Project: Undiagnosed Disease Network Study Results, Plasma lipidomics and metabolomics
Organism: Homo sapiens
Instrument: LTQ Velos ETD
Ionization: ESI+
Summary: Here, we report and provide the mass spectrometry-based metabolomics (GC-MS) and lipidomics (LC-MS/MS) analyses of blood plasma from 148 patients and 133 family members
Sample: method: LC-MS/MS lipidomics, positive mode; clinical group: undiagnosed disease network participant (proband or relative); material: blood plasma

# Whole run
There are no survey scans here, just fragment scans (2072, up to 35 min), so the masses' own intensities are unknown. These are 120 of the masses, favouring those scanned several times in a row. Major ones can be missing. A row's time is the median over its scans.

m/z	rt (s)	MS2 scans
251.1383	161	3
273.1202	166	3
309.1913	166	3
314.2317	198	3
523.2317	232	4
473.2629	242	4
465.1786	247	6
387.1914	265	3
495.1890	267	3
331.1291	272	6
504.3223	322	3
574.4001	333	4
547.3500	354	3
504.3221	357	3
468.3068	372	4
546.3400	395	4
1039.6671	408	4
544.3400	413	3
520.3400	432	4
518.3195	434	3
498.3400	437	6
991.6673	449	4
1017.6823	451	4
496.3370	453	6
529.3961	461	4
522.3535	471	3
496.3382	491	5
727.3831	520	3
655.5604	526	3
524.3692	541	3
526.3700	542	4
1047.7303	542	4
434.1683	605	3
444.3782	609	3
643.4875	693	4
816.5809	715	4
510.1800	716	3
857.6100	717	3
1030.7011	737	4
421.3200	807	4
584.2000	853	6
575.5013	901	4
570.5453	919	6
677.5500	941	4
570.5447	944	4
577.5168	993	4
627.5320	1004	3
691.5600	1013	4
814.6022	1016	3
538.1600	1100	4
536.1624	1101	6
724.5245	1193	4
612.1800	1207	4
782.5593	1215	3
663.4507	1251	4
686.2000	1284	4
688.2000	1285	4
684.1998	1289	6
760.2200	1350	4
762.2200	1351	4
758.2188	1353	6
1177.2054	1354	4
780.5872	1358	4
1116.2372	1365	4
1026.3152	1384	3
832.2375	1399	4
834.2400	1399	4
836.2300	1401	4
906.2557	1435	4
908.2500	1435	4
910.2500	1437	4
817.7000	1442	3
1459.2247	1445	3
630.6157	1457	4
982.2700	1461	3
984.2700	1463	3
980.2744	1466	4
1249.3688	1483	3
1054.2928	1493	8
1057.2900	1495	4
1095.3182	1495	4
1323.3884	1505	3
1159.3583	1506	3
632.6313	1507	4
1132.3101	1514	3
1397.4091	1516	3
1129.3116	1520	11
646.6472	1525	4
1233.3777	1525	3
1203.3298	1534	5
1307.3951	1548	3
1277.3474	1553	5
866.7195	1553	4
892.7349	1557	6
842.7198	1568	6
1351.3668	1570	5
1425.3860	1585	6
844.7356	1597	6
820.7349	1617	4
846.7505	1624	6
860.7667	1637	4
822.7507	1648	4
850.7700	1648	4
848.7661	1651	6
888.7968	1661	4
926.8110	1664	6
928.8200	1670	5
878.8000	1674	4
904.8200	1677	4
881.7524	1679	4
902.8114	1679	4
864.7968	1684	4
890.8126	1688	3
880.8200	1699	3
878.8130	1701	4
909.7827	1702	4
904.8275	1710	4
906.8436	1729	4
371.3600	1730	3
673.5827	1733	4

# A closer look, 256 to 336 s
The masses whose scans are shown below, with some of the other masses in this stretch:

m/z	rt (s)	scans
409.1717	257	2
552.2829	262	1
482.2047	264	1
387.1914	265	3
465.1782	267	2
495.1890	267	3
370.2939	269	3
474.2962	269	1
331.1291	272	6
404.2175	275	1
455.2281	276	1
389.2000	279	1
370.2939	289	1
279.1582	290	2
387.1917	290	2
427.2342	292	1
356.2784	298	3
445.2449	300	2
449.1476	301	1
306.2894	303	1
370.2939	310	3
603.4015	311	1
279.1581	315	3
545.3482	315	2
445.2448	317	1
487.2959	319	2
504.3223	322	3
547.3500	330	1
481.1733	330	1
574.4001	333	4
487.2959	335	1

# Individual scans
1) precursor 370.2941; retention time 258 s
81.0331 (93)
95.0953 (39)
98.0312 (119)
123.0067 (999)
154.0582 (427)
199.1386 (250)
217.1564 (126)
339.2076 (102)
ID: Ion formula probably C21H40NO4+.

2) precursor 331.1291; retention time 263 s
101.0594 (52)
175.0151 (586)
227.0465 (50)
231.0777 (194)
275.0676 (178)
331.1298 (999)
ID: Ion formula probably C15H24O6P+. Estimated probability 0.50.
Peak formulas, by exact mass: m/z 101.0594 C5H9O2+ | m/z 175.0151 C6H8O4P+ | m/z 227.0465 C10H12O4P+ | m/z 231.0777 C10H16O4P+ | m/z 275.0676 C11H16O6P+ | m/z 331.1298 C15H24O6P+ (precursor)
Chance of each structure for C15H23O6P [M+H]+: CCCCOP(=O)(OCC1(CO)COC1)Oc1ccccc1 (in silico) (0.15) | none of these (0.85)

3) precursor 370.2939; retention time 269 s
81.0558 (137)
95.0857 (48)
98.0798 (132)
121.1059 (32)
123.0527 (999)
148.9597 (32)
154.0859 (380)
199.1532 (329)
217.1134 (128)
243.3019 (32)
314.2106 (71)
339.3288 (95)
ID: Ion formula probably C21H40NO4+. Estimated probability 0.85.
Peak formulas, by exact mass: m/z 95.0857 C7H11+ | m/z 154.0859 C8H12NO2+

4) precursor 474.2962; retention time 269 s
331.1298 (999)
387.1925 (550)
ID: Formula candidates: C24H45NO6P+, score 0.65. If right, neutral C24H44NO6P, [M+H]+. If C24H45NO6P+: fragments: 387.1925 C19H32O6P+, 331.1298 C15H24O6P+.

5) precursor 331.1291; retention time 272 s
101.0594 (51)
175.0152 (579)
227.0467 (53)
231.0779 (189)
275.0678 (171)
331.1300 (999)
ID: Ion formula probably C15H24O6P+. Estimated probability 0.50.
Peak formulas, by exact mass: m/z 101.0594 C5H9O2+ | m/z 175.0152 C6H8O4P+ | m/z 227.0467 C10H12O4P+ | m/z 231.0779 C10H16O4P+ | m/z 275.0678 C11H16O6P+ | m/z 331.1300 C15H24O6P+ (precursor)
Chance of each structure for C15H23O6P [M+H]+: CCCCOP(=O)(OCC1(CO)COC1)Oc1ccccc1 (in silico) (0.15) | none of these (0.85)

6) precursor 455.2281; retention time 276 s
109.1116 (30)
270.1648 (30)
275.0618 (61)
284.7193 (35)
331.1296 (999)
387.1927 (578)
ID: Ion formula probably C25H27N8O+. A better scan would help confirm this. Estimated probability 0.69.
Peak formulas, by exact mass: m/z 331.1296 C18H15N6O+ | m/z 387.1927 C22H23N6O+

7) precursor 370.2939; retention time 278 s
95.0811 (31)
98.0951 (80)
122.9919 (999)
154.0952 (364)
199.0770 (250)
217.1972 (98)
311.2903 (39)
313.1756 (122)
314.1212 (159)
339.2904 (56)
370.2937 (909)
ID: Ion formula probably C21H40NO4+. A better scan would help confirm this. Some main peaks are unassigned, so the spectrum may be mixed.

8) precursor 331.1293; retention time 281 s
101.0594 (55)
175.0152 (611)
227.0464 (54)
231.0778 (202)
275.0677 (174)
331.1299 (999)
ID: Ion formula probably C15H24O6P+. Estimated probability 0.50.
Peak formulas, by exact mass: m/z 101.0594 C5H9O2+ | m/z 175.0152 C6H8O4P+ | m/z 227.0464 C10H12O4P+ | m/z 231.0778 C10H16O4P+ | m/z 275.0677 C11H16O6P+ | m/z 331.1299 C15H24O6P+ (precursor)
Chance of each structure for C15H23O6P [M+H]+: CCCCOP(=O)(OCC1(CO)COC1)Oc1ccccc1 (in silico) (0.15) | none of these (0.85)

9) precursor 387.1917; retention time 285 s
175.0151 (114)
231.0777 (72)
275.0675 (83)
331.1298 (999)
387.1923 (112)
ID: Formula candidates: C19H32O6P+, score 0.55. If right, neutral C19H31O6P, [M+H]+. If C19H32O6P+: fragments: 331.1298 C15H24O6P+, 275.0675 C11H16O6P+, 231.0777 C10H16O4P+, 175.0151 C6H8O4P+. Neutral losses: C4H8 to 331.1298.

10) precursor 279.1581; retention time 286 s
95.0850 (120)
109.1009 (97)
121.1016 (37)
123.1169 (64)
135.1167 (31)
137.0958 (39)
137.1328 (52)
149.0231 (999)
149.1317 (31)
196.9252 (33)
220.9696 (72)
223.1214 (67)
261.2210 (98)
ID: Ion C16H23O4+, likely [M+H]+ of C16H22O4; structure open. Estimated probability 0.94. Likely class: Benzene and substituted derivatives.
Peak formulas, by exact mass: m/z 95.0850 C7H11+ | m/z 109.1009 C8H13+ | m/z 123.1169 C9H15+ | m/z 137.1328 C10H17+ | m/z 149.0231 C8H5O3+

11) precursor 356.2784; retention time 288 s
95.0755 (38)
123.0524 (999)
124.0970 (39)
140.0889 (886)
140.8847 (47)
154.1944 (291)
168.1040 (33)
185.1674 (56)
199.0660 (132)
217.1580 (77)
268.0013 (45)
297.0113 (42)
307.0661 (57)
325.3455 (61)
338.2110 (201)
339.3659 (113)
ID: Ion formula probably C20H38NO4+. A better scan would help confirm this.

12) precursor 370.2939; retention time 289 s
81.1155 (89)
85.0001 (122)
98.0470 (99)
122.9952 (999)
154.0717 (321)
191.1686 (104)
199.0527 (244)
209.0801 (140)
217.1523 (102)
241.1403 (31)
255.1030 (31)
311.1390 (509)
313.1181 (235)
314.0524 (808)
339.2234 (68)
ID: Ion formula probably C21H40NO4+.

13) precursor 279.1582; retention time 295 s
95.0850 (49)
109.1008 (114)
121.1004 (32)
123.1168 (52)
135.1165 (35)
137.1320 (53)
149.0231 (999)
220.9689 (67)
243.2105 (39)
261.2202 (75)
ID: Ion C16H23O4+, likely [M+H]+ of C16H22O4; structure open. Estimated probability 0.96. Likely class: Benzene and substituted derivatives.
Peak formulas, by exact mass: m/z 95.0850 C7H11+ | m/z 109.1008 C8H13+ | m/z 123.1168 C9H15+ | m/z 137.1320 C10H17+ | m/z 149.0231 C8H5O3+

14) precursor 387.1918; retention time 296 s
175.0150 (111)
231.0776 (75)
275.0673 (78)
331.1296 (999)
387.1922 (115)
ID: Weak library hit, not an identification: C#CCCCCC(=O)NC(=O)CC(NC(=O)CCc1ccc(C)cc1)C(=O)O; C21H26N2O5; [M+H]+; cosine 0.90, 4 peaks. Formula candidates: C19H32O6P+, score 0.37. Neutral losses: C4H8 to 331.1296.

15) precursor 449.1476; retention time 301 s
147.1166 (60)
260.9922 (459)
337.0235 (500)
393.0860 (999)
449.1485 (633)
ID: Formula candidates: C19H31O8P2+, score 0.18. Neutral losses: C4H8 to 393.0860. Fragments with one fitting formula: 147.1166 C11H15+.

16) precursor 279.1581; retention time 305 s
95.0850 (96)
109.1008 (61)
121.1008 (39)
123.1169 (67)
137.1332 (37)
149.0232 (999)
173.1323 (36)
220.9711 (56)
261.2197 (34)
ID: [M+H]+ of C16H22O4; a weak lead is Dibutyl phthalate, CCCCOC(=O)c1ccccc1C(=O)OCCCC or something close to it. Estimated probability 0.50. Likely class: Benzene and substituted derivatives.
Peak formulas, by exact mass: m/z 95.0850 C7H11+ | m/z 109.1008 C8H13+ | m/z 123.1169 C9H15+ | m/z 149.0232 C8H5O3+

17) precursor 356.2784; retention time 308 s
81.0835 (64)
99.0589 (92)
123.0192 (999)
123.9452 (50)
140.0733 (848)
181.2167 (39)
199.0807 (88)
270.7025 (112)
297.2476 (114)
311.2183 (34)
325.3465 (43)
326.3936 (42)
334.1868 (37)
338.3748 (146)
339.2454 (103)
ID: Ion formula probably C20H38NO4+. A better scan would help confirm this. Some main peaks are unassigned, so the spectrum may be mixed.

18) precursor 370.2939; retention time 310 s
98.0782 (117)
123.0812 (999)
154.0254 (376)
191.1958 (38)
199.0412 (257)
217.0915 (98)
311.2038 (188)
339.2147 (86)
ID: Ion formula probably C21H40NO4+. A better scan would help confirm this.

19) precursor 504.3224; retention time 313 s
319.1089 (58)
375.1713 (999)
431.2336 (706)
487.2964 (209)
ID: Ion formula probably C29H47NO4P+. Estimated probability 0.59.
Peak formulas, by exact mass: m/z 319.1089 C17H20O4P+ | m/z 375.1713 C21H28O4P+ | m/z 431.2336 C25H36O4P+ | m/z 487.2964 C29H44O4P+
Chance of each structure for C29H43O4P [M+NH4]+: CC(C)(C)c1cc2c(c(C(C)(C)C)c1)OP(=O)(O)Oc1c(cc(C(C)(C)C)cc1C(C)(C)C)C2 (0.47) | none of these (0.53)

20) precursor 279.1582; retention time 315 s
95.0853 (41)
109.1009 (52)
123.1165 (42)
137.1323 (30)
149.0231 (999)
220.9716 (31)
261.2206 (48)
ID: [M+H]+ of C16H22O4; a weak lead is Dibutyl phthalate, CCCCOC(=O)c1ccccc1C(=O)OCCCC or something close to it. Estimated probability 0.51. Likely class: Benzene and substituted derivatives.
Peak formulas, by exact mass: m/z 95.0853 C7H11+ | m/z 109.1009 C8H13+ | m/z 123.1165 C9H15+ | m/z 149.0231 C8H5O3+

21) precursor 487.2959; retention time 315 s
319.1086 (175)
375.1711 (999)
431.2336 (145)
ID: [M+H]+ of C29H43O4P; best candidate, uncertain: CC(C)(C)c1cc2c(c(C(C)(C)C)c1)OP(=O)(O)Oc1c(cc(C(C)(C)C)cc1C(C)(C)C)C2. Estimated probability 0.54. Likely class: Organic phosphoric acids and derivatives.
Peak formulas, by exact mass: m/z 319.1086 C17H20O4P+ | m/z 375.1711 C21H28O4P+ | m/z 431.2336 C25H36O4P+
Chance of each structure for C29H43O4P [M+H]+: CC(C)(C)c1cc2c(c(C(C)(C)C)c1)OP(=O)(O)Oc1c(cc(C(C)(C)C)cc1C(C)(C)C)C2 (0.54) | CC(C)(C)c1ccc2c(C(C)(C)C)c1Cc1c(C(C)(C)C)ccc(c1C(C)(C)C)OP(=O)(O)O2 (0.04) | COP1(=O)Oc2c(cc(C(C)(C)C)cc2C(C)(C)C)-c2cc(C(C)(C)C)cc(C(C)(C)C)c2O1 (0.04) | CC(C)(C)c1cc2c(c(C(C)(C)C)c1)Cc1c(cc(C(C)(C)C)cc1C(C)(C)C)OP(=O)(O)O2 (0.04) | none of these (0.34)

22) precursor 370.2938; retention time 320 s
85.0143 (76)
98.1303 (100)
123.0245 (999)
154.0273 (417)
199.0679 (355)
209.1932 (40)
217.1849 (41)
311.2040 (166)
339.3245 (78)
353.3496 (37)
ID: Ion formula probably C21H40NO4+. A better scan would help confirm this. Some main peaks are unassigned, so the spectrum may be mixed.

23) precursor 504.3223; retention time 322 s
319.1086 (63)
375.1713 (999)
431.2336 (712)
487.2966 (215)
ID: Appears at about the same time as scan 21, and together they fit one molecule, C29H43O4P, as [M+H]+ there and [M+NH4]+ here. The ion is then C29H47NO4P+.
Peak formulas, by exact mass: m/z 319.1086 C17H20O4P+ | m/z 375.1713 C21H28O4P+ | m/z 431.2336 C25H36O4P+ | m/z 487.2966 C29H44O4P+
Chance of each structure for C29H43O4P [M+NH4]+: CC(C)(C)c1cc2c(c(C(C)(C)C)c1)OP(=O)(O)Oc1c(cc(C(C)(C)C)cc1C(C)(C)C)C2 (0.47) | none of these (0.53)

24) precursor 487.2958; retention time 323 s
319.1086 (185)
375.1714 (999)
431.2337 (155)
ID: [M+H]+ of C29H43O4P; best candidate, uncertain: CC(C)(C)c1cc2c(c(C(C)(C)C)c1)OP(=O)(O)Oc1c(cc(C(C)(C)C)cc1C(C)(C)C)C2. Estimated probability 0.54. Likely class: Organic phosphoric acids and derivatives.
Peak formulas, by exact mass: m/z 319.1086 C17H20O4P+ | m/z 375.1714 C21H28O4P+ | m/z 431.2337 C25H36O4P+
Chance of each structure for C29H43O4P [M+H]+: CC(C)(C)c1cc2c(c(C(C)(C)C)c1)OP(=O)(O)Oc1c(cc(C(C)(C)C)cc1C(C)(C)C)C2 (0.54) | CC(C)(C)c1ccc2c(C(C)(C)C)c1Cc1c(C(C)(C)C)ccc(c1C(C)(C)C)OP(=O)(O)O2 (0.04) | COP1(=O)Oc2c(cc(C(C)(C)C)cc2C(C)(C)C)-c2cc(C(C)(C)C)cc(C(C)(C)C)c2O1 (0.04) | CC(C)(C)c1cc2c(c(C(C)(C)C)c1)Cc1c(cc(C(C)(C)C)cc1C(C)(C)C)OP(=O)(O)O2 (0.04) | none of these (0.34)

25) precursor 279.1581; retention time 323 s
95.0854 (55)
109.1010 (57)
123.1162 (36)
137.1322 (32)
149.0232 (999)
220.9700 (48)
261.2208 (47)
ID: [M+H]+ of C16H22O4; a weak lead is Dibutyl phthalate, CCCCOC(=O)c1ccccc1C(=O)OCCCC or something close to it. Estimated probability 0.51. Likely class: Benzene and substituted derivatives.
Peak formulas, by exact mass: m/z 95.0854 C7H11+ | m/z 109.1010 C8H13+ | m/z 149.0232 C8H5O3+

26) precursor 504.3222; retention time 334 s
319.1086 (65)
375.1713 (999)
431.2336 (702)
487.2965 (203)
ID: This mass peaks at the same time as that of scan 21, and the two masses fit one molecule, C29H43O4P, as [M+H]+ there and [M+NH4]+ here. That would make the ion C29H47NO4P+.
Peak formulas, by exact mass: m/z 319.1086 C17H20O4P+ | m/z 375.1713 C21H28O4P+ | m/z 431.2336 C25H36O4P+ | m/z 487.2965 C29H44O4P+
Chance of each structure for C29H43O4P [M+NH4]+: CC(C)(C)c1cc2c(c(C(C)(C)C)c1)OP(=O)(O)Oc1c(cc(C(C)(C)C)cc1C(C)(C)C)C2 (0.47) | none of these (0.53)

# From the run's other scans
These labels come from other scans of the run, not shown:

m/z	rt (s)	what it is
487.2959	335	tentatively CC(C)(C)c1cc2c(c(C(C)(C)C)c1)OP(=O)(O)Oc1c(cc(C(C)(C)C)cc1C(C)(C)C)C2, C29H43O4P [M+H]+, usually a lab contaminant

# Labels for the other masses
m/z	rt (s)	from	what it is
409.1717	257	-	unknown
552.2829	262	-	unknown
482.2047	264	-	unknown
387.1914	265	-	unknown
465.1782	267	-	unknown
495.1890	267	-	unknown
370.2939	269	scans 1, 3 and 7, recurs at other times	tentatively C21H40NO4+ (perhaps background, or a peak's tail)
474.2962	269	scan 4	unknown
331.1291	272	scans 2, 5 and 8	tentatively C15H24O6P+
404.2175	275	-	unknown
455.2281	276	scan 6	tentatively C25H27N8O+
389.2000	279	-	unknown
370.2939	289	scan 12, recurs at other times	tentatively C21H40NO4+ (perhaps background, or a peak's tail)
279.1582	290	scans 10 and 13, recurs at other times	probably C16H22O4 [M+H]+ (perhaps background, or a peak's tail)
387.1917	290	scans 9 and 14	unknown
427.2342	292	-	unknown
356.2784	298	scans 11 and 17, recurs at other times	tentatively C20H38NO4+ (perhaps background, or a peak's tail)
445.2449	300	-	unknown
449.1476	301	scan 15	unknown
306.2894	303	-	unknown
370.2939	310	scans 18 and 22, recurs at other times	tentatively C21H40NO4+ (perhaps background, or a peak's tail)
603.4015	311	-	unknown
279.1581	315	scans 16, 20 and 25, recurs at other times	tentatively Dibutyl phthalate or an isomer, C16H22O4 [M+H]+, usually a lab contaminant (perhaps background, or a peak's tail)
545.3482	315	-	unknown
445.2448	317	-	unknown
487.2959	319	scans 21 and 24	tentatively CC(C)(C)c1cc2c(c(C(C)(C)C)c1)OP(=O)(O)Oc1c(cc(C(C)(C)C)cc1C(C)(C)C)C2, C29H43O4P [M+H]+, usually a lab contaminant
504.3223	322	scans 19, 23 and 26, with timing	probably [M+NH4]+ of the molecule that gives 487.2959 (C29H43O4P), usually a lab contaminant
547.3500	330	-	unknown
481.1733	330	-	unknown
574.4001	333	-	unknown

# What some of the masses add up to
- At 319 s, 2 masses probably come from one molecule, tentatively CC(C)(C)c1cc2c(c(C(C)(C)C)c1)OP(=O)(O)Oc1c(cc(C(C)(C)C)cc1C(C)(C)C)C2 (C29H43O4P), usually a lab contaminant: 487.2959 [M+H]+ and 504.3223 [M+NH4]+.